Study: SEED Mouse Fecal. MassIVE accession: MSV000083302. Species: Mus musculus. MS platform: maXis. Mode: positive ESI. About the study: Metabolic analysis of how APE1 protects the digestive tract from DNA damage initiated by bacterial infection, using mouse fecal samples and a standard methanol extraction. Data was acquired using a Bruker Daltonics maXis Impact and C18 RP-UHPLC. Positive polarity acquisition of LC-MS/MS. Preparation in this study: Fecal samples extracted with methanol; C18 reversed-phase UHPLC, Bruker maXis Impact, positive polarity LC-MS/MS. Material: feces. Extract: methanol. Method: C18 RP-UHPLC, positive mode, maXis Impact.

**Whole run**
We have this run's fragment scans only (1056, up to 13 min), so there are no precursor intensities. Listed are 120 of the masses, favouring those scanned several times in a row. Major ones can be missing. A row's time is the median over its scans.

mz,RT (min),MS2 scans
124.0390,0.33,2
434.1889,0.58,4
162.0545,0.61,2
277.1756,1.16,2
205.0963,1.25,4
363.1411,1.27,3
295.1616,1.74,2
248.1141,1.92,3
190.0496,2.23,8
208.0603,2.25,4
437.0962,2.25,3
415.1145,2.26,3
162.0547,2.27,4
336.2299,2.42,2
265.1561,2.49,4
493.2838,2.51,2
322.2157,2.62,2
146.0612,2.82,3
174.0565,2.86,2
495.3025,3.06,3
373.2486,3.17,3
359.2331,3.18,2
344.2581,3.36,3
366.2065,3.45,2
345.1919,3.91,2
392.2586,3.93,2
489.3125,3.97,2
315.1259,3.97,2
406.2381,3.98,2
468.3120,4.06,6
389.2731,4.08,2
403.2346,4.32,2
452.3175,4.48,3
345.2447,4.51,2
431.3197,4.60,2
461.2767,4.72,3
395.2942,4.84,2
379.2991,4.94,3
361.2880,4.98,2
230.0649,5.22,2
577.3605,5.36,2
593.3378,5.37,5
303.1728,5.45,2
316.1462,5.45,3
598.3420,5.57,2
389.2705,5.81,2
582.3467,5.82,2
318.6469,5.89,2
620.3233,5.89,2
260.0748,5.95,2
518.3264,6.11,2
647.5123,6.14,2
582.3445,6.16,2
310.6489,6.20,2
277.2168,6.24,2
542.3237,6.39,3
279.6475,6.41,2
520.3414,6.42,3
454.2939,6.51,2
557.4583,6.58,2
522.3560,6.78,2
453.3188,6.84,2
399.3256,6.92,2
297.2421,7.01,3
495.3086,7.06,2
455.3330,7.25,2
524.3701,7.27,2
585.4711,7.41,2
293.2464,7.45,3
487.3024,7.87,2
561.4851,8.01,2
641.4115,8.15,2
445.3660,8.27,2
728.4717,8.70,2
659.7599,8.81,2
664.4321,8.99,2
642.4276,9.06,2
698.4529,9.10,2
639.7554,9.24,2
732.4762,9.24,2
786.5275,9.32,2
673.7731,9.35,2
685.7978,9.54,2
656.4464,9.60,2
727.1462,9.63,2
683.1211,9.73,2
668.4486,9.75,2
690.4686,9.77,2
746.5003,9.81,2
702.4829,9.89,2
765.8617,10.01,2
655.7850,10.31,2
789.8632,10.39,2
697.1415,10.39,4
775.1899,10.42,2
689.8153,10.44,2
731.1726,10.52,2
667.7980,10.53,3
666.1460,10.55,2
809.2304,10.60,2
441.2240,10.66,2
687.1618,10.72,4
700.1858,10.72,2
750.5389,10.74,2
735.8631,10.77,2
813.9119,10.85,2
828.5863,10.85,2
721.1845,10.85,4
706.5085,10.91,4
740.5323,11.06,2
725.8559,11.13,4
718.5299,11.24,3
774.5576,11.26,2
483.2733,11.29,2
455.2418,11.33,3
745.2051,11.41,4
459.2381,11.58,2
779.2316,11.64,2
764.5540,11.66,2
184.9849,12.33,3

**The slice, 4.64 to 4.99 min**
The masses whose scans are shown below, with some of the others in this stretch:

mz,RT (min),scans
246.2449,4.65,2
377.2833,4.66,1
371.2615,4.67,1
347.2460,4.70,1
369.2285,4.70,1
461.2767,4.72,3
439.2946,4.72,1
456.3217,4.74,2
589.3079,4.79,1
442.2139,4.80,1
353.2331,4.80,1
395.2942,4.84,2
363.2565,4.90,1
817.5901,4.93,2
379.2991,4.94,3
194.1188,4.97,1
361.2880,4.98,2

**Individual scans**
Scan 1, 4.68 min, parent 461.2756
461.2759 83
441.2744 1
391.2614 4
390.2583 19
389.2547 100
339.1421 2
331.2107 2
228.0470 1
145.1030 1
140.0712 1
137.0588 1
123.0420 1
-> C21H42NaO9+; most likely C21H42O9 as [M+Na]+. No structure assigned. This scan alone may not settle the call.
Ranked candidates for C21H42O9 [M+Na]+:
- CCCCCCOCCOCCOCCOCCOCCOCCOCCC(=O)O, p=0.29
- CC(O)COC(C)COC(C)COC(C)COC(C)COC(C)COCCC(=O)O, p=0.06
- none of these, p=0.65

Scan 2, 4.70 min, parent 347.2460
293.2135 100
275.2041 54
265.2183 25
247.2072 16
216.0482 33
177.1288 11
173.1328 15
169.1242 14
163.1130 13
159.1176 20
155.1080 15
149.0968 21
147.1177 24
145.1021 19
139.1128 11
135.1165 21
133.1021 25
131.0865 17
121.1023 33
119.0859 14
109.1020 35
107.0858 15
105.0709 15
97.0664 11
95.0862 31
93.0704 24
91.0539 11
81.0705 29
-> C18H35O6+; most likely C18H34O6 as [M+H]+. No structure assigned.
Assigned peaks:
- m/z 81.0705 C6H9+
- m/z 91.0539 C7H7+
- m/z 93.0704 C7H9+
- m/z 95.0862 C7H11+
- m/z 97.0664 C6H9O+
- m/z 105.0709 C8H9+
- m/z 107.0858 C8H11+
- m/z 109.1020 C8H13+
- m/z 119.0859 C9H11+
- m/z 121.1023 C9H13+
- m/z 131.0865 C10H11+
- m/z 133.1021 C10H13+
- m/z 135.1165 C10H15+
- m/z 139.1128 C9H15O+
- m/z 145.1021 C11H13+
- m/z 147.1177 C11H15+
- m/z 149.0968 C10H13O+
- m/z 155.1080 C9H15O2+ (C9H20O4 lost)
- m/z 159.1176 C12H15+
- m/z 163.1130 C11H15O+
- m/z 169.1242 C10H17O2+ (C8H18O4 lost)
- m/z 173.1328 C13H17+
- m/z 177.1288 C12H17O+
- m/z 247.2072 C17H27O+
- m/z 265.2183 C17H29O2+
- m/z 275.2041 C18H27O2+
- m/z 293.2135 C18H29O3+ (3 H2O lost)

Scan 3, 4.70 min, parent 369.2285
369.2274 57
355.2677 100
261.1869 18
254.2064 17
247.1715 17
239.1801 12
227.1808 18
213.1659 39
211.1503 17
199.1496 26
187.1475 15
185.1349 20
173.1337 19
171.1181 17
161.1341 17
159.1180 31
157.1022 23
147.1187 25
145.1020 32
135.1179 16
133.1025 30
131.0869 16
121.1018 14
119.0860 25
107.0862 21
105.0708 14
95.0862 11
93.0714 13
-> Appears at about the same time as scan 2, and together they fit one molecule, C18H34O6, as [M+H]+ there and [M+Na]+ here. Without that clue: Tentative composition C20H33O6+. This ion alone may not settle the call.
Assigned peaks:
- m/z 93.0714 C7H9+
- m/z 95.0862 C7H11+
- m/z 105.0708 C8H9+
- m/z 107.0862 C8H11+
- m/z 119.0860 C9H11+
- m/z 121.1018 C9H13+
- m/z 131.0869 C10H11+
- m/z 133.1025 C10H13+
- m/z 135.1179 C10H15+
- m/z 145.1020 C11H13+
- m/z 147.1187 C11H15+
- m/z 157.1022 C12H13+
- m/z 159.1180 C12H15+
- m/z 161.1341 C12H17+
- m/z 171.1181 C13H15+
- m/z 173.1337 C13H17+ (C7H16O6 lost)
- m/z 185.1349 C14H17+
- m/z 187.1475 C14H19+ (C6H14O6 lost)
- m/z 199.1496 C15H19+
- m/z 227.1808 C17H23+
- m/z 239.1801 C18H23+
- m/z 247.1715 C16H23O2+ (C4H10O4 lost)
- m/z 261.1869 C17H25O2+ (C3H8O4 lost)
- m/z 369.2274 precursor

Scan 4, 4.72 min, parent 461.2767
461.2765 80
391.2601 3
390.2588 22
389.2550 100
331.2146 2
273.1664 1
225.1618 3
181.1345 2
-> [M+Na]+ of C21H42O9; a weak lead is CCCCCCOCCOCCOCCOCCOCCOCCOCCC(=O)O or something close to it.
Ranked candidates for C21H42O9 [M+Na]+:
- CCCCCCOCCOCCOCCOCCOCCOCCOCCC(=O)O, p=0.41
- CC(O)COC(C)COC(C)COC(C)COC(C)COC(C)COCCC(=O)O, p=0.08
- none of these, p=0.51

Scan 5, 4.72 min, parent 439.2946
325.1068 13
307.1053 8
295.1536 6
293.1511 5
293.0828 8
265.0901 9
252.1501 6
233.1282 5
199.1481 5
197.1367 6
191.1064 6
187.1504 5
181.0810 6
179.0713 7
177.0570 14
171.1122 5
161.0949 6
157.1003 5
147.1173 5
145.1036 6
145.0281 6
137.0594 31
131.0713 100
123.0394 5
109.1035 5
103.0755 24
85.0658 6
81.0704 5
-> Appears at about the same time as scan 4, and the two masses fit one molecule, C21H42O9, as [M+Na]+ there and [M+H]+ here. So this ion is probably C21H43O9+.
Assigned peaks:
- m/z 81.0704 C6H9+
- m/z 85.0658 C5H9O+
- m/z 103.0755 C5H11O2+
- m/z 131.0713 C6H11O3+
- m/z 137.0594 C8H9O2+
- m/z 145.0281 C9H5O2+
- m/z 147.1173 C11H15+
- m/z 157.1003 C12H13+
- m/z 161.0949 C11H13O+
- m/z 179.0713 C10H11O3+
- m/z 187.1504 C14H19+
- m/z 191.1064 C12H15O2+
- m/z 199.1481 C15H19+
Ranked candidates for C21H42O9 [M+H]+:
- CC(O)COC(C)COC(C)COC(C)COC(C)COC(C)COC(C)C(=O)O (in silico), p=0.11
- CC(O)COC(C)COC(C)COC(C)COC(C)COC(C)COCCC(=O)O, p=0.06
- none of these, p=0.83

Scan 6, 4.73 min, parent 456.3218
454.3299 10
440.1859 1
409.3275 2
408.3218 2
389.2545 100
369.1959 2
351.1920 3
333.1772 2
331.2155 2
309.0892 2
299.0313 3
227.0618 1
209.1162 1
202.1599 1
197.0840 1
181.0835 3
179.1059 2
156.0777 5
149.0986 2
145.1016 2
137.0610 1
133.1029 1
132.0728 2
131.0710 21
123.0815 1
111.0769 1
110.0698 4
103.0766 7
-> Appears at about the same time as scan 4, and together they fit one molecule, C21H42O9, as [M+Na]+ there and [M+NH4]+ here. The ion is then C21H46NO9+.
Assigned peaks:
- m/z 103.0766 C5H11O2+
- m/z 131.0710 C6H11O3+
- m/z 389.2545 C20H37O7+

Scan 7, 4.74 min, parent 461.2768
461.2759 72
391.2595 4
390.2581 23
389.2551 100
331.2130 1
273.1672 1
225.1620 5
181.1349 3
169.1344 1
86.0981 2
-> C21H42NaO9+; most likely C21H42O9 as [M+Na]+. No structure assigned. This scan alone may not settle the call.
Ranked candidates for C21H42O9 [M+Na]+:
- CCCCCCOCCOCCOCCOCCOCCOCCOCCC(=O)O, p=0.29
- CC(O)COC(C)COC(C)COC(C)COC(C)COC(C)COCCC(=O)O, p=0.06
- none of these, p=0.65

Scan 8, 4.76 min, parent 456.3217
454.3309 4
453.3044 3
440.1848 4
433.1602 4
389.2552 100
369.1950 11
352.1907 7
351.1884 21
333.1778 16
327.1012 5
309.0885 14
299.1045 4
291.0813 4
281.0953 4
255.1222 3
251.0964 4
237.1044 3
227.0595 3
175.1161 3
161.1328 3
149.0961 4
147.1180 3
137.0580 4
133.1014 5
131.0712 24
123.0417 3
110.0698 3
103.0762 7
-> Appears at about the same time as scan 4, and together they fit one molecule, C21H42O9, as [M+Na]+ there and [M+NH4]+ here. That would make the ion C21H46NO9+.
Assigned peaks:
- m/z 103.0762 C5H11O2+
- m/z 131.0712 C6H11O3+
- m/z 133.1014 C10H13+
- m/z 137.0580 C8H9O2+
- m/z 149.0961 C10H13O+
- m/z 389.2552 C20H37O7+

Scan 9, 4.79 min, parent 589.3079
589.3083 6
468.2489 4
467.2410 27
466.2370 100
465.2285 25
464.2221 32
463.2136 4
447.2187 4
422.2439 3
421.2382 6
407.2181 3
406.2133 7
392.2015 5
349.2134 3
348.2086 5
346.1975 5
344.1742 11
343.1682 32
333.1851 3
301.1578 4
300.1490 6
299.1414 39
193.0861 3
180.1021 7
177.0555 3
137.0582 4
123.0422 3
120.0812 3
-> C33H41N4O6+; most likely C33H40N4O6 as [M+H]+. No structure assigned.
Assigned peaks:
- m/z 180.1021 C10H14NO2+
- m/z 300.1490 C20H18N3+
- m/z 346.1975 C15H28N3O6+
- m/z 348.2086 C22H26N3O+
- m/z 447.2187 C28H31O5+ (C5H10N4O lost)
- m/z 463.2136 C28H31O6+ (C5H10N4 lost)
- m/z 465.2285 C28H33O6+ (C5H8N4 lost)
- m/z 589.3083 precursor
Ranked candidates for C33H40N4O6 [M+H]+:
- CC=C1C(=CC2=NC(=Cc3[nH]c(CC4NC(=O)C(CC)=C4C)c(C)c3CCC(=O)O)C(CCC(=O)O)=C2C)NC(=O)C1C (in silico), p=0.13
- none of these, p=0.87

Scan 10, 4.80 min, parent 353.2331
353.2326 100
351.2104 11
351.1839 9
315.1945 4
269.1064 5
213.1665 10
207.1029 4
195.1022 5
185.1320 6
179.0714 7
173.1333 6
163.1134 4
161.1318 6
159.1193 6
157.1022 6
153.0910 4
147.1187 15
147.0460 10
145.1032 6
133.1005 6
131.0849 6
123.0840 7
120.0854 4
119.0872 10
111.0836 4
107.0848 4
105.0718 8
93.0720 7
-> Tentative composition C20H33O5+.
Assigned peaks:
- m/z 105.0718 C8H9+
- m/z 107.0848 C8H11+
- m/z 119.0872 C9H11+
- m/z 131.0849 C10H11+
- m/z 133.1005 C10H13+
- m/z 145.1032 C11H13+
- m/z 147.0460 C9H7O2+
- m/z 147.1187 C11H15+
- m/z 153.0910 C9H13O2+
- m/z 157.1022 C12H13+
- m/z 161.1318 C12H17+ (C8H16O5 lost)
- m/z 163.1134 C11H15O+ (C9H18O4 lost)
- m/z 173.1333 C13H17+ (C7H16O5 lost)
- m/z 179.0714 C10H11O3+ (C10H22O2 lost)
- m/z 185.1320 C14H17+
- m/z 195.1022 C11H15O3+ (C9H18O2 lost)
- m/z 207.1029 C12H15O3+ (C8H18O2 lost)
- m/z 353.2326 precursor

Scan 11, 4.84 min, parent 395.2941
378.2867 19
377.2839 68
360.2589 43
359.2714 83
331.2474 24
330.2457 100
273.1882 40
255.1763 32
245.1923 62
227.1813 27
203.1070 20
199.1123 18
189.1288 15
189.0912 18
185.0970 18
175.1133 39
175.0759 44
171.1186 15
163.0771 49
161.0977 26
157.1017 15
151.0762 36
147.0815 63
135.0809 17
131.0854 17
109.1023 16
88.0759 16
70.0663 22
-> Tentative composition C22H39N2O4+. This scan alone may not settle the call.
Assigned peaks:
- m/z 70.0663 C4H8N+
- m/z 88.0759 C4H10NO+
- m/z 109.1023 C8H13+
- m/z 131.0854 C10H11+
- m/z 135.0809 C9H11O+
- m/z 147.0815 C10H11O+
- m/z 151.0762 C9H11O2+
- m/z 157.1017 C12H13+
- m/z 161.0977 C11H13O+
- m/z 163.0771 C10H11O2+
- m/z 171.1186 C13H15+
- m/z 175.0759 C11H11O2+
- m/z 175.1133 C12H15O+
- m/z 185.0970 C13H13O+
- m/z 189.0912 C12H13O2+
- m/z 189.1288 C13H17O+
- m/z 199.1123 C14H15O+
- m/z 203.1070 C13H15O2+
- m/z 245.1923 C17H25O+ (C5H14N2O3 lost)
- m/z 330.2457 C21H32NO2+
- m/z 359.2714 C22H35N2O2+ (2 H2O lost)
- m/z 377.2839 C22H37N2O3+ (H2O lost)

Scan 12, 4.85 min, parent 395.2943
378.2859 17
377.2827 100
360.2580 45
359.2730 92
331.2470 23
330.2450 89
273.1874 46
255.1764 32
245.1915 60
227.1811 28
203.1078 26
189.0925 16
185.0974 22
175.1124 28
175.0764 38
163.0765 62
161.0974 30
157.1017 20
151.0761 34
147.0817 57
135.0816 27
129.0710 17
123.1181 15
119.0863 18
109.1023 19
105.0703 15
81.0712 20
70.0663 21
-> Tentative composition C22H39N2O4+. This scan alone may not settle the call.
Assigned peaks:
- m/z 70.0663 C4H8N+
- m/z 81.0712 C6H9+
- m/z 105.0703 C8H9+
- m/z 109.1023 C8H13+
- m/z 119.0863 C9H11+
- m/z 123.1181 C9H15+
- m/z 129.0710 C10H9+
- m/z 135.0816 C9H11O+
- m/z 147.0817 C10H11O+
- m/z 151.0761 C9H11O2+
- m/z 157.1017 C12H13+
- m/z 161.0974 C11H13O+
- m/z 163.0765 C10H11O2+
- m/z 175.0764 C11H11O2+
- m/z 175.1124 C12H15O+
- m/z 185.0974 C13H13O+
- m/z 189.0925 C12H13O2+
- m/z 203.1078 C13H15O2+
- m/z 245.1915 C17H25O+ (C5H14N2O3 lost)
- m/z 330.2450 C21H32NO2+
- m/z 359.2730 C22H35N2O2+ (2 H2O lost)
- m/z 360.2580 C22H34NO3+ (H2O + NH3 lost)
- m/z 377.2827 C22H37N2O3+ (H2O lost)

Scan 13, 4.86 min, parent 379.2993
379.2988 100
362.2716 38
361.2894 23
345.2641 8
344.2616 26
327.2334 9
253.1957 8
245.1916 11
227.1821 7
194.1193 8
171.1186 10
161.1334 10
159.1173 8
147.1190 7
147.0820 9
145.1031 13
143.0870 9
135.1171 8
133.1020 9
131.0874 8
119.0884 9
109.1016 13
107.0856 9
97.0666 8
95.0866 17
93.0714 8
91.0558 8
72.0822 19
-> Tentative composition C22H39N2O3+.
Assigned peaks:
- m/z 72.0822 C4H10N+
- m/z 91.0558 C7H7+
- m/z 93.0714 C7H9+
- m/z 95.0866 C7H11+
- m/z 97.0666 C6H9O+
- m/z 107.0856 C8H11+
- m/z 109.1016 C8H13+
- m/z 131.0874 C10H11+
- m/z 133.1020 C10H13+
- m/z 135.1171 C10H15+
- m/z 143.0870 C11H11+
- m/z 145.1031 C11H13+
- m/z 147.0820 C10H11O+
- m/z 159.1173 C12H15+
- m/z 161.1334 C12H17+
- m/z 171.1186 C13H15+
- m/z 194.1193 C11H16NO2+ (C11H23NO lost)
- m/z 245.1916 C17H25O+ (C5H14N2O2 lost)
- m/z 253.1957 C19H25+
- m/z 344.2616 C22H34NO2+ (H2O + NH3 lost)
- m/z 361.2894 C22H37N2O2+ (H2O lost)
- m/z 362.2716 C22H36NO3+ (NH3 lost)
- m/z 379.2988 precursor

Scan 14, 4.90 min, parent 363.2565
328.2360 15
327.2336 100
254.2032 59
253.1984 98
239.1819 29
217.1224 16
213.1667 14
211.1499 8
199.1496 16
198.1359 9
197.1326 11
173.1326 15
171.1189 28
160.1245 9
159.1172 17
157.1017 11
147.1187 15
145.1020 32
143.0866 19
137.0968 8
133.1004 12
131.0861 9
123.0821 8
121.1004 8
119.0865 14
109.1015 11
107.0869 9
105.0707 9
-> Tentative composition C22H35O4+.
Assigned peaks:
- m/z 105.0707 C8H9+
- m/z 107.0869 C8H11+
- m/z 109.1015 C8H13+
- m/z 119.0865 C9H11+
- m/z 121.1004 C9H13+
- m/z 123.0821 C8H11O+
- m/z 131.0861 C10H11+
- m/z 133.1004 C10H13+
- m/z 137.0968 C9H13O+
- m/z 143.0866 C11H11+
- m/z 145.1020 C11H13+
- m/z 147.1187 C11H15+
- m/z 157.1017 C12H13+
- m/z 159.1172 C12H15+
- m/z 171.1189 C13H15+ (C9H20O4 lost)
- m/z 173.1326 C13H17+ (C9H18O4 lost)
- m/z 197.1326 C15H17+
- m/z 199.1496 C15H19+ (C7H16O4 lost)
- m/z 217.1224 C14H17O2+ (C8H18O2 lost)
- m/z 327.2336 C22H31O2+ (2 H2O lost)

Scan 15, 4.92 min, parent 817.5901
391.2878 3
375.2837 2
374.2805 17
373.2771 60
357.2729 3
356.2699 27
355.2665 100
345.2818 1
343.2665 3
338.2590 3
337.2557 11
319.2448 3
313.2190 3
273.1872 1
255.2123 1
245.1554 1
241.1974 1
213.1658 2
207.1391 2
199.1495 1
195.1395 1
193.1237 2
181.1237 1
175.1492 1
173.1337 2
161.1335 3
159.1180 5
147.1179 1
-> Tentative composition C48H81O10+. This scan alone may not settle the call.
Assigned peaks:
- m/z 159.1180 C12H15+
- m/z 355.2665 C24H35O2+
- m/z 373.2771 C24H37O3+

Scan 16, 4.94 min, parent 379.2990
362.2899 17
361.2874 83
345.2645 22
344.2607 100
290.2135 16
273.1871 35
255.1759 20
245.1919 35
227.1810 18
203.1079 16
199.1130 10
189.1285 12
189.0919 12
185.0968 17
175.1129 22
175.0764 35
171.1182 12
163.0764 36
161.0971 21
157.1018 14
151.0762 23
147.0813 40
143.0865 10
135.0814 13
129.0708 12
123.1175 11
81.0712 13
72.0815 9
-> Tentative composition C22H39N2O3+.
Assigned peaks:
- m/z 72.0815 C4H10N+
- m/z 81.0712 C6H9+
- m/z 123.1175 C9H15+
- m/z 129.0708 C10H9+
- m/z 135.0814 C9H11O+
- m/z 143.0865 C11H11+
- m/z 147.0813 C10H11O+
- m/z 151.0762 C9H11O2+
- m/z 157.1018 C12H13+
- m/z 161.0971 C11H13O+
- m/z 163.0764 C10H11O2+
- m/z 171.1182 C13H15+
- m/z 175.0764 C11H11O2+
- m/z 175.1129 C12H15O+
- m/z 185.0968 C13H13O+
- m/z 189.0919 C12H13O2+
- m/z 189.1285 C13H17O+ (C9H22N2O2 lost)
- m/z 199.1130 C14H15O+
- m/z 203.1079 C13H15O2+
- m/z 245.1919 C17H25O+ (C5H14N2O2 lost)
- m/z 290.2135 C18H28NO2+ (C4H11NO lost)
- m/z 344.2607 C22H34NO2+ (H2O + NH3 lost)
- m/z 361.2874 C22H37N2O2+ (H2O lost)

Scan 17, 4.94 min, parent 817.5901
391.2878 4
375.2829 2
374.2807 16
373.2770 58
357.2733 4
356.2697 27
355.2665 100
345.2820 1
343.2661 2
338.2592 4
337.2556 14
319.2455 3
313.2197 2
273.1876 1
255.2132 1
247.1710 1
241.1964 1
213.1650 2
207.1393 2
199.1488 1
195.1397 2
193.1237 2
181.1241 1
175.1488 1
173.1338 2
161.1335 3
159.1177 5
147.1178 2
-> Tentative composition C48H81O10+. This scan alone may not settle the call.
Assigned peaks:
- m/z 159.1177 C12H15+
- m/z 355.2665 C24H35O2+
- m/z 373.2770 C24H37O3+
- m/z 391.2878 C24H39O4+

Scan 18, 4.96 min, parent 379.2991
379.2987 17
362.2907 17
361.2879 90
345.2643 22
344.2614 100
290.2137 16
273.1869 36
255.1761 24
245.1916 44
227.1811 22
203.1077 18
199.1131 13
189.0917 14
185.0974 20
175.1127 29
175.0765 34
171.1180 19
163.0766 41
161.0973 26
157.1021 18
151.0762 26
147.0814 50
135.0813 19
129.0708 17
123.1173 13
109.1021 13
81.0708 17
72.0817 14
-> Tentative composition C22H39N2O3+.
Assigned peaks:
- m/z 72.0817 C4H10N+
- m/z 81.0708 C6H9+
- m/z 109.1021 C8H13+
- m/z 123.1173 C9H15+
- m/z 129.0708 C10H9+
- m/z 135.0813 C9H11O+
- m/z 147.0814 C10H11O+
- m/z 151.0762 C9H11O2+
- m/z 157.1021 C12H13+
- m/z 161.0973 C11H13O+
- m/z 163.0766 C10H11O2+
- m/z 171.1180 C13H15+
- m/z 175.0765 C11H11O2+
- m/z 175.1127 C12H15O+
- m/z 185.0974 C13H13O+
- m/z 189.0917 C12H13O2+
- m/z 199.1131 C14H15O+
- m/z 203.1077 C13H15O2+
- m/z 245.1916 C17H25O+ (C5H14N2O2 lost)
- m/z 290.2137 C18H28NO2+ (C4H11NO lost)
- m/z 344.2614 C22H34NO2+ (H2O + NH3 lost)
- m/z 361.2879 C22H37N2O2+ (H2O lost)
- m/z 379.2987 precursor

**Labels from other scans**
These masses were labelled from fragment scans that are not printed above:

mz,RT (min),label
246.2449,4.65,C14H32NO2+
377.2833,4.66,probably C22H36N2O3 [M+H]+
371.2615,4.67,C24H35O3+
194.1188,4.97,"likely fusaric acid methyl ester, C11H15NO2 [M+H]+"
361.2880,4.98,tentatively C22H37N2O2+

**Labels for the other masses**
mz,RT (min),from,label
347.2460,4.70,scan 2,probably C18H34O6 [M+H]+
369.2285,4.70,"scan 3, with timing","tentatively C20H33O6+, though it may just be [M+Na]+ of the molecule that gives 347.2460 (C18H34O6)"
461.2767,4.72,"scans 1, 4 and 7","tentatively CCCCCCOCCOCCOCCOCCOCCOCCOCCC(=O)O or an isomer, C21H42O9 [M+Na]+, usually a lab contaminant"
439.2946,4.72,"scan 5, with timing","probably [M+H]+ of the molecule that gives 461.2767 (tentatively CCCCCCOCCOCCOCCOCCOCCOCCOCCC(=O)O or an isomer), usually a lab contaminant"
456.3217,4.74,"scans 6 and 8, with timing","probably [M+NH4]+ of the molecule that gives 461.2767 (tentatively CCCCCCOCCOCCOCCOCCOCCOCCOCCC(=O)O or an isomer), usually a lab contaminant"
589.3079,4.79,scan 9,probably C33H40N4O6 [M+H]+
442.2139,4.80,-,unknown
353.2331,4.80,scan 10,tentatively C20H33O5+
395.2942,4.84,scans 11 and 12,tentatively C22H39N2O4+
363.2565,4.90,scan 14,tentatively C22H35O4+
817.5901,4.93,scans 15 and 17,tentatively C48H81O10+
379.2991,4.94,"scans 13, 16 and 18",tentatively C22H39N2O3+

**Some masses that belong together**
- At 4.72 min, 3 masses probably come from one molecule, tentatively CCCCCCOCCOCCOCCOCCOCCOCCOCCC(=O)O or an isomer (C21H42O9), usually a lab contaminant: 461.2767 [M+Na]+, 439.2946 [M+H]+ and 456.3217 [M+NH4]+.